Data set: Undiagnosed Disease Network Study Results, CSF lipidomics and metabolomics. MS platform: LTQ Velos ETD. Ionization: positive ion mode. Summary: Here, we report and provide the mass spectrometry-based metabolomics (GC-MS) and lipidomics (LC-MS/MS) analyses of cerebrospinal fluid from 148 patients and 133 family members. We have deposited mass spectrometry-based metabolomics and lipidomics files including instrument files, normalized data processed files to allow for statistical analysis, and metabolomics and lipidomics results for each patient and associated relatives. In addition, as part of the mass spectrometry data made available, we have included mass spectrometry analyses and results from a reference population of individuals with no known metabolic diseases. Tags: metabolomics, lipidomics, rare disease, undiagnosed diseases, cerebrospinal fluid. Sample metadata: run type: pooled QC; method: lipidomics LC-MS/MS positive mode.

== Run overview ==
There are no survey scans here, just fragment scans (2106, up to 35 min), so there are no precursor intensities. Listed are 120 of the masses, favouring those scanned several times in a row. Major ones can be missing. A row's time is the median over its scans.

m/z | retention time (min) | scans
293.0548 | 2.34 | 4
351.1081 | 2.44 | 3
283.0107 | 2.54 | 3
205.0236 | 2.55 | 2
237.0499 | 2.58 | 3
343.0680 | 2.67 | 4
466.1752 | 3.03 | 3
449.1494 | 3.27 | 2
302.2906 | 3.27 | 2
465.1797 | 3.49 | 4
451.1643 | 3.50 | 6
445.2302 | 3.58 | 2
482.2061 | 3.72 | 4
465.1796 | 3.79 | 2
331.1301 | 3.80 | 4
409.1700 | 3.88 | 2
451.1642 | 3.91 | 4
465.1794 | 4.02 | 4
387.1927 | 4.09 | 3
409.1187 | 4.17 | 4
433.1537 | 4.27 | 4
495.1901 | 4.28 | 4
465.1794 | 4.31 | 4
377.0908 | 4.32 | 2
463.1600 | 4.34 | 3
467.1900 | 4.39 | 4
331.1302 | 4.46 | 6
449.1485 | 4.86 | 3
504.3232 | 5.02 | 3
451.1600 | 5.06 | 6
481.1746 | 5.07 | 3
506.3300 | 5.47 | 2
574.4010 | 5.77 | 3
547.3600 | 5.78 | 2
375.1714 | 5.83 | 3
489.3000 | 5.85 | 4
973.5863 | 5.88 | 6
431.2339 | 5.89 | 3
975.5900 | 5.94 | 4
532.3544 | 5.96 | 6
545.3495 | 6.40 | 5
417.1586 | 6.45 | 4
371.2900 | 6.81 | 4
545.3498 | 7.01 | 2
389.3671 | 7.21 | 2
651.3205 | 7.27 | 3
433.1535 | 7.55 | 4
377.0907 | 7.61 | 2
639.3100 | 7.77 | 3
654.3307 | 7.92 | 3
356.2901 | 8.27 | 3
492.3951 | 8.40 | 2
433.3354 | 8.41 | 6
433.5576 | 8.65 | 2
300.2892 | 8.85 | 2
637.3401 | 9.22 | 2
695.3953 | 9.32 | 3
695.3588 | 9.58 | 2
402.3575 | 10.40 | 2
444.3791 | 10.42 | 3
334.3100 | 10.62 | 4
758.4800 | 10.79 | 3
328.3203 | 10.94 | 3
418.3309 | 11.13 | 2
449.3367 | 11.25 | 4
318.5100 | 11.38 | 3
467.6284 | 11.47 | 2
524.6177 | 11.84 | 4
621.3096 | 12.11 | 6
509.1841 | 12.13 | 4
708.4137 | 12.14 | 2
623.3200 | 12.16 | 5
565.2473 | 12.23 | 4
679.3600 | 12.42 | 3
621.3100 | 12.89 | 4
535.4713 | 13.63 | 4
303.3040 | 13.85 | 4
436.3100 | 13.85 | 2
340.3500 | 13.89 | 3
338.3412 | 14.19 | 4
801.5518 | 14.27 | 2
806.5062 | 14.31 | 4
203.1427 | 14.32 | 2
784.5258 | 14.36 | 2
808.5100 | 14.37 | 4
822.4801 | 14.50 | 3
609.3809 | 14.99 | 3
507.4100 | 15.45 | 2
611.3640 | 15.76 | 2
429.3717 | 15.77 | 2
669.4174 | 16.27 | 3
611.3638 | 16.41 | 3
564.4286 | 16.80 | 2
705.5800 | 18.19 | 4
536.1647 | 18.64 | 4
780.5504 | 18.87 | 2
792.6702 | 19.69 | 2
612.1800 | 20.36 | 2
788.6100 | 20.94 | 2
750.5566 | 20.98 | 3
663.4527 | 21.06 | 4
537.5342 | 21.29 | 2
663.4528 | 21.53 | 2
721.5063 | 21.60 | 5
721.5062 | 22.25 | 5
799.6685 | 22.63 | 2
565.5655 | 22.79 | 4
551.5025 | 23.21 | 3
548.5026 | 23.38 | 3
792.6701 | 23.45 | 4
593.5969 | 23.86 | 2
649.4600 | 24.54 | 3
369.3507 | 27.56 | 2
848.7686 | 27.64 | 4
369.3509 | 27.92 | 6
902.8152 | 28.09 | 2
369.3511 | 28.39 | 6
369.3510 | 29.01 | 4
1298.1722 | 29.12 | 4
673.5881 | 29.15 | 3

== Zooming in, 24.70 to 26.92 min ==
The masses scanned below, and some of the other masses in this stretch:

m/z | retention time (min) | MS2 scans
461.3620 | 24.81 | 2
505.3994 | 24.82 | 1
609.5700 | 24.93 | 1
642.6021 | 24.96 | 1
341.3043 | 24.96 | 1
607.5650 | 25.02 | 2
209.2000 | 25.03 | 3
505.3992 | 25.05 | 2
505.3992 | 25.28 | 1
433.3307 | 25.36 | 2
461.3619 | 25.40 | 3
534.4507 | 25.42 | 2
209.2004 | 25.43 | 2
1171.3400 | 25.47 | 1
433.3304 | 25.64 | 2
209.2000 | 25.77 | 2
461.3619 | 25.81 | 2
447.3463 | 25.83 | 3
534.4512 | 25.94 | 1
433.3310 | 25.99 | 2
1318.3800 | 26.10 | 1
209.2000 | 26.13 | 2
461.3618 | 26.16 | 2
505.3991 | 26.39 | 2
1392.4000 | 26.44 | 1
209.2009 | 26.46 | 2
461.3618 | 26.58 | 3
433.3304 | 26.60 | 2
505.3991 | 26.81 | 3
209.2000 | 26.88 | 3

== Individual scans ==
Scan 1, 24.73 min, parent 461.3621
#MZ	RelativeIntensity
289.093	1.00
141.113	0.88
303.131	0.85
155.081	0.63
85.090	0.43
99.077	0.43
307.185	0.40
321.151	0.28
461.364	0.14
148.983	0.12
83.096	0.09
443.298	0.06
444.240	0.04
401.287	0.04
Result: Composition C29H49O4+; not identified further. A better scan would help confirm this. Some main peaks are unassigned, so the spectrum may be mixed.

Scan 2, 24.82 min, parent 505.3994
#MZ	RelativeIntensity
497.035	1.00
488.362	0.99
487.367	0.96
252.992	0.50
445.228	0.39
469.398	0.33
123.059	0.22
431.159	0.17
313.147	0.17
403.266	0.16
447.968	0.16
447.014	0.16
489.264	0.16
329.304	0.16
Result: Ion formula probably C30H53N2O4+. A better scan would help confirm this.

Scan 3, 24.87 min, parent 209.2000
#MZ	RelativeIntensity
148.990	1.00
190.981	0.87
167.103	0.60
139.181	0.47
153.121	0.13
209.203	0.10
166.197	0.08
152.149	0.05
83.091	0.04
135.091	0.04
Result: Ion formula probably C13H25N2+. A better scan would help confirm this. Some main peaks are unassigned, so the spectrum may be mixed.

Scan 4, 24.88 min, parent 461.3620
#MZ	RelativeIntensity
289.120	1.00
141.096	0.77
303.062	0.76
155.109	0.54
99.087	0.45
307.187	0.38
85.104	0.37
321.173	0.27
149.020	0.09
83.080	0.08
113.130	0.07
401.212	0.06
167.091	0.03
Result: Composition C29H49O4+; not identified further. A better scan would help confirm this. Some main peaks are unassigned, so the spectrum may be mixed.

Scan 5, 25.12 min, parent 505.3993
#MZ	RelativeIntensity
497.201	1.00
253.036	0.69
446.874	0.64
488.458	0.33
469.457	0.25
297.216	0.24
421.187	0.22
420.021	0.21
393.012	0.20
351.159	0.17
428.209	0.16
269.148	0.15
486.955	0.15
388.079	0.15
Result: Ion formula probably C30H53N2O4+. A better scan would help confirm this.

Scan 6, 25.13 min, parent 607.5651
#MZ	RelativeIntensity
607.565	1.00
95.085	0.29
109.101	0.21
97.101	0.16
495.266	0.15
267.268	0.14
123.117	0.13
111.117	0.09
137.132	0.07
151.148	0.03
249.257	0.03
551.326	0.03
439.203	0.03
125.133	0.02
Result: Ion C39H75O4+, likely [M+H-H2O]+ of C39H76O5; structure open. Confidence 0.76.
Fragment ions:
95.085 = C7H11+
97.101 = C7H13+
109.101 = C8H13+
111.117 = C8H15+
123.117 = C9H15+
125.133 = C9H17+
137.132 = C10H17+
151.148 = C11H19+
249.257 = C18H33+
267.268 = C18H35O+
607.565 = precursor

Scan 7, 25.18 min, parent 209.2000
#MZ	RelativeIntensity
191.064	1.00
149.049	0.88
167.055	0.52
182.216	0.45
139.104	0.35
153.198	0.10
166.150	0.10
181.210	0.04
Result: Ion formula probably C13H25N2+. A better scan would help confirm this. Some main peaks are unassigned, so the spectrum may be mixed.

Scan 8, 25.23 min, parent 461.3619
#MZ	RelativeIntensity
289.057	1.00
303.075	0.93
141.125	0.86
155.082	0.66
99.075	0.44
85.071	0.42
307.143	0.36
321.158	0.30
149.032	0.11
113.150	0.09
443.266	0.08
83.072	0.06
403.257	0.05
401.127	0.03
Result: Composition C29H49O4+; not identified further. A better scan would help confirm this. Some main peaks are unassigned, so the spectrum may be mixed.

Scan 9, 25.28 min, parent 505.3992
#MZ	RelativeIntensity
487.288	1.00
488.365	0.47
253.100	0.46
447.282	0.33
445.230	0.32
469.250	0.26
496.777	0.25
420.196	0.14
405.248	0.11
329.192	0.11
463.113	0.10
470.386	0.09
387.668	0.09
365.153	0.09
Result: Reads as siloxane background ion. A better scan would help confirm this. Confidence 0.93.

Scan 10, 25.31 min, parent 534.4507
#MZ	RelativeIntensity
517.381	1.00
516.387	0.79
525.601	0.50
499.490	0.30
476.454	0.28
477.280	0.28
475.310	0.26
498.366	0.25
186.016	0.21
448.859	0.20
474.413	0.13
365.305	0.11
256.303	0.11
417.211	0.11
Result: Ion formula probably C33H60NO4+. A better scan would help confirm this.

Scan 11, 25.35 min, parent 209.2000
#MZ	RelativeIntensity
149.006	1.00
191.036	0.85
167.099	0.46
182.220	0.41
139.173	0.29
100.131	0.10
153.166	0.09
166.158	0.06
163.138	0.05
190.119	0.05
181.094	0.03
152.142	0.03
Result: Ion formula probably C13H25N2+. A better scan would help confirm this. Some main peaks are unassigned, so the spectrum may be mixed.

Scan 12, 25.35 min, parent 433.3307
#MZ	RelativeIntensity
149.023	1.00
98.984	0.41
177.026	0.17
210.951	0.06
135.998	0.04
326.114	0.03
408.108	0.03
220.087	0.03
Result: Ion formula probably C27H45O4+. Confidence 0.58.
Possible structures for C27H44O4 [M+H]+ (probability):
2-O-decyl 1-O-nonyl benzene-1,2-dicarboxylate, CCCCCCCCCCOC(=O)c1ccccc1C(=O)OCCCCCCCCC, p=16%
none of these, p=84%
Fragment ions:
149.023 = C8H5O3+

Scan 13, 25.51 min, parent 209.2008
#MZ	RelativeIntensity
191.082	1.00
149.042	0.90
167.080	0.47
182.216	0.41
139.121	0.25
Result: Composition C13H25N2+; not identified further. A better scan would help confirm this. Some main peaks are unassigned, so the spectrum may be mixed.

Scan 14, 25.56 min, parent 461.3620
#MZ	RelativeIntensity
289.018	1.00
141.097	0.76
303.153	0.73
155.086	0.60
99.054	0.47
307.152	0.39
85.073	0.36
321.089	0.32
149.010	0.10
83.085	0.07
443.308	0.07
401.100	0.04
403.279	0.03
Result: Composition C29H49O4+; not identified further. A better scan would help confirm this. Some main peaks are unassigned, so the spectrum may be mixed.

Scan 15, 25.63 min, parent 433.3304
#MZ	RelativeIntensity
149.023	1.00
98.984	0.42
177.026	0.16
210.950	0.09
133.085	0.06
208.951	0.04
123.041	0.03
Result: Ion formula probably C27H45O4+. Confidence 0.58.
Possible structures for C27H44O4 [M+H]+ (probability):
2-O-decyl 1-O-nonyl benzene-1,2-dicarboxylate, CCCCCCCCCCOC(=O)c1ccccc1C(=O)OCCCCCCCCC, p=16%
none of these, p=84%
Fragment ions:
149.023 = C8H5O3+

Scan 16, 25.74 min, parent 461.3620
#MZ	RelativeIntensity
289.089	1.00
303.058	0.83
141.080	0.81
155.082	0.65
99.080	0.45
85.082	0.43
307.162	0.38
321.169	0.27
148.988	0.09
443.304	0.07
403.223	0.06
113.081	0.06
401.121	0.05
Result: Composition C29H49O4+; not identified further. A better scan would help confirm this. Some main peaks are unassigned, so the spectrum may be mixed.

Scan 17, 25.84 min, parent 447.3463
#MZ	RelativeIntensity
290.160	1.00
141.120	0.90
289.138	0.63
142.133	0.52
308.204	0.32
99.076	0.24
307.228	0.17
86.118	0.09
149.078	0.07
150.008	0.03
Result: Ion formula probably C28H47O4+. Some main peaks are unassigned, so the spectrum may be mixed.

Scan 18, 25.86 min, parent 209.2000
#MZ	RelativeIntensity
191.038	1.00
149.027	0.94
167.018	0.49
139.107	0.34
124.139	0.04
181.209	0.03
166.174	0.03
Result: Ion formula probably C13H25N2+. A better scan would help confirm this. Some main peaks are unassigned, so the spectrum may be mixed.

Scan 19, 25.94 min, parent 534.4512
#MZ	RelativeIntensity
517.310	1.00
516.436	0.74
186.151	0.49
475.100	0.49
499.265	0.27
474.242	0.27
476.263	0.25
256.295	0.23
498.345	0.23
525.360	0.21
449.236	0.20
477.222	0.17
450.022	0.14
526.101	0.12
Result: Ion formula probably C33H60NO4+.

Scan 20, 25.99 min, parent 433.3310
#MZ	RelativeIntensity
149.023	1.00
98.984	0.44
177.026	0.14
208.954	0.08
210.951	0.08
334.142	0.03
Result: Ion formula probably C27H45O4+. Confidence 0.58.
Possible structures for C27H44O4 [M+H]+ (probability):
2-O-decyl 1-O-nonyl benzene-1,2-dicarboxylate, CCCCCCCCCCOC(=O)c1ccccc1C(=O)OCCCCCCCCC, p=16%
none of these, p=84%
Fragment ions:
149.023 = C8H5O3+

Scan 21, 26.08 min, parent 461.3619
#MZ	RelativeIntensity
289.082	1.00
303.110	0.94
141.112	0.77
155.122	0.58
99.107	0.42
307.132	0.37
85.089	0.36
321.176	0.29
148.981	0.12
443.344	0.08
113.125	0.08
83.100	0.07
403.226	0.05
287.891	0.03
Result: Ion formula probably C29H49O4+. A better scan would help confirm this. Some main peaks are unassigned, so the spectrum may be mixed.

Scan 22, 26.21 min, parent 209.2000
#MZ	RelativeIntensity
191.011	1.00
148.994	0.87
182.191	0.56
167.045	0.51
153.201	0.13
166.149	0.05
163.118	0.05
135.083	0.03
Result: Ion formula probably C13H25N2+. A better scan would help confirm this. Some main peaks are unassigned, so the spectrum may be mixed.

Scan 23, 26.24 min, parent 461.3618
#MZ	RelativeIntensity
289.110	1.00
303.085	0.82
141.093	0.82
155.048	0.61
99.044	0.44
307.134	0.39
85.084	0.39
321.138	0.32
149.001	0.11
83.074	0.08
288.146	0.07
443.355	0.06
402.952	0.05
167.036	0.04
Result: Composition C29H49O4+; not identified further. A better scan would help confirm this. Some main peaks are unassigned, so the spectrum may be mixed.

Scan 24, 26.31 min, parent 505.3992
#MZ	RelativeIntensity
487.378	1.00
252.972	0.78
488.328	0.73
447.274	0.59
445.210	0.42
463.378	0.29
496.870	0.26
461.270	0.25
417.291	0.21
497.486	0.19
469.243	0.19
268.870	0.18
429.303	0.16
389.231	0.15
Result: Ion formula probably C30H53N2O4+. A better scan would help confirm this.

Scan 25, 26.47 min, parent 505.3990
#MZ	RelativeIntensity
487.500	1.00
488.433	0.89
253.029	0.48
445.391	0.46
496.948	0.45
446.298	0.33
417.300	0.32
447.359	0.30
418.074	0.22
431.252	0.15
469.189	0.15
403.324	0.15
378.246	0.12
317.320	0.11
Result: Ion formula probably C30H53N2O4+. A better scan would help confirm this.

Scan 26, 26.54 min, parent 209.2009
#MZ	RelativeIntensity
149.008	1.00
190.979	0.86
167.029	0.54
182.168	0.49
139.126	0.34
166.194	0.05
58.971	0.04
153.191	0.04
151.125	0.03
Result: Composition C13H25N2+; not identified further. A better scan would help confirm this. Some main peaks are unassigned, so the spectrum may be mixed.

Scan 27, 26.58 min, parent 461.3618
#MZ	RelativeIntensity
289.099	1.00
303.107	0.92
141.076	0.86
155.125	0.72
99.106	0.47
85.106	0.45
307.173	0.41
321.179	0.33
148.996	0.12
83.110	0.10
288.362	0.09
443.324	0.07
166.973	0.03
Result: Ion formula probably C29H49O4+. Another ion of the same compound would help confirm this. Some main peaks are unassigned, so the spectrum may be mixed.

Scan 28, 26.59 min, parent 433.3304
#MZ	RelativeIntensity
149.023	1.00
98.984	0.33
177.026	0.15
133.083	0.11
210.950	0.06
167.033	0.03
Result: Ion formula probably C27H45O4+. Confidence 0.58.
Possible structures for C27H44O4 [M+H]+ (probability):
2-O-decyl 1-O-nonyl benzene-1,2-dicarboxylate, CCCCCCCCCCOC(=O)c1ccccc1C(=O)OCCCCCCCCC, p=16%
none of these, p=84%
Fragment ions:
149.023 = C8H5O3+

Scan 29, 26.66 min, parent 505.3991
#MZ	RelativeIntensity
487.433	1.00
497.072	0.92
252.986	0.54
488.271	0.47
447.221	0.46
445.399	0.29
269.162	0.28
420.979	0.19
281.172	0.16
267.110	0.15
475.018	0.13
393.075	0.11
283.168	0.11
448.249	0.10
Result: Ion formula probably C30H53N2O4+. A better scan would help confirm this. Some main peaks are unassigned, so the spectrum may be mixed.

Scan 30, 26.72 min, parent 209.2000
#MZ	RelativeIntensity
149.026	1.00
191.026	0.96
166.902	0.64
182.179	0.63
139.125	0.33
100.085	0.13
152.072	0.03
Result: Ion formula probably C13H25N2+. A better scan would help confirm this. Some main peaks are unassigned, so the spectrum may be mixed.

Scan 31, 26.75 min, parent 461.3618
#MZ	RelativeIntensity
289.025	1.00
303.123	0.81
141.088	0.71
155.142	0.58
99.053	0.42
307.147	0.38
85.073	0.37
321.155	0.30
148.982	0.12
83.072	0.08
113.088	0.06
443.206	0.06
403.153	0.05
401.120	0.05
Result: Ion formula probably C29H49O4+. A better scan would help confirm this. Some main peaks are unassigned, so the spectrum may be mixed.

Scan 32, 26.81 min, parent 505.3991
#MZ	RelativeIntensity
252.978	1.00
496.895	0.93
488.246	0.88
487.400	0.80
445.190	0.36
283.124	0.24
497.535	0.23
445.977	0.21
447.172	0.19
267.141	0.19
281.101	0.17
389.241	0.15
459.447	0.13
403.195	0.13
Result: Ion formula probably C30H53N2O4+. A better scan would help confirm this. Some main peaks are unassigned, so the spectrum may be mixed.

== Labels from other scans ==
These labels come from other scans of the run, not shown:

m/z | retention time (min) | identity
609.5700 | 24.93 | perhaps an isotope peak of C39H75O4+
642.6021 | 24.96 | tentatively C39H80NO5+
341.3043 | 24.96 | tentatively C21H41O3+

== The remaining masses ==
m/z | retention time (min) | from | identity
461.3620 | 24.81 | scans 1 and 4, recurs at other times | probably C29H49O4+ (the spectrum may be mixed) (perhaps background, or a peak's tail)
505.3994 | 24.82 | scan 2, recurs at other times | tentatively C30H53N2O4+ (perhaps background, or a peak's tail)
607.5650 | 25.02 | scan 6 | probably C39H76O5 [M+H-H2O]+
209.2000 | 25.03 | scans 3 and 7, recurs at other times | tentatively C13H25N2+ (the spectrum may be mixed) (perhaps background, or a peak's tail)
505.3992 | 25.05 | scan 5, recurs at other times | tentatively C30H53N2O4+ (perhaps background, or a peak's tail)
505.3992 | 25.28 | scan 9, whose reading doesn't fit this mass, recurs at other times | unknown (perhaps background, or a peak's tail)
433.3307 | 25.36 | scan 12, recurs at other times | tentatively C27H45O4+ (perhaps background, or a peak's tail)
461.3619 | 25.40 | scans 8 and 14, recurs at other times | probably C29H49O4+ (the spectrum may be mixed) (perhaps background, or a peak's tail)
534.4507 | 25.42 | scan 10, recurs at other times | tentatively C33H60NO4+ (perhaps background, or a peak's tail)
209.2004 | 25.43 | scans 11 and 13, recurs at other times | tentatively C13H25N2+ (the spectrum may be mixed) (perhaps background, or a peak's tail)
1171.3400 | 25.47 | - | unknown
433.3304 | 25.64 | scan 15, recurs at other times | tentatively C27H45O4+ (perhaps background, or a peak's tail)
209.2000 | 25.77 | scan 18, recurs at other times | tentatively C13H25N2+ (the spectrum may be mixed) (perhaps background, or a peak's tail)
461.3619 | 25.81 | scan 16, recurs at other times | probably C29H49O4+ (the spectrum may be mixed) (perhaps background, or a peak's tail)
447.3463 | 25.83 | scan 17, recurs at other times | tentatively C28H47O4+ (the spectrum may be mixed) (perhaps background, or a peak's tail)
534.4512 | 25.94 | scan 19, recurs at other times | tentatively C33H60NO4+ (perhaps background, or a peak's tail)
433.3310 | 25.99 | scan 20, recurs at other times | tentatively C27H45O4+ (perhaps background, or a peak's tail)
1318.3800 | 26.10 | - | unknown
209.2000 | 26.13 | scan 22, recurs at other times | tentatively C13H25N2+ (the spectrum may be mixed) (perhaps background, or a peak's tail)
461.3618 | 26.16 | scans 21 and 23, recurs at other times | tentatively C29H49O4+ (the spectrum may be mixed) (perhaps background, or a peak's tail)
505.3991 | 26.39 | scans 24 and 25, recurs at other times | tentatively C30H53N2O4+ (perhaps background, or a peak's tail)
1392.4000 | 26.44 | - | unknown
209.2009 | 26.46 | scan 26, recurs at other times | probably C13H25N2+ (the spectrum may be mixed) (perhaps background, or a peak's tail)
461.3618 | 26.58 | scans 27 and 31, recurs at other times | tentatively C29H49O4+ (the spectrum may be mixed) (perhaps background, or a peak's tail)
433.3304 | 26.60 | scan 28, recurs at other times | tentatively C27H45O4+ (perhaps background, or a peak's tail)
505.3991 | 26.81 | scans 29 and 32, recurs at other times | tentatively C30H53N2O4+ (the spectrum may be mixed) (perhaps background, or a peak's tail)
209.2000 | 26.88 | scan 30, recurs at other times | tentatively C13H25N2+ (the spectrum may be mixed) (perhaps background, or a peak's tail)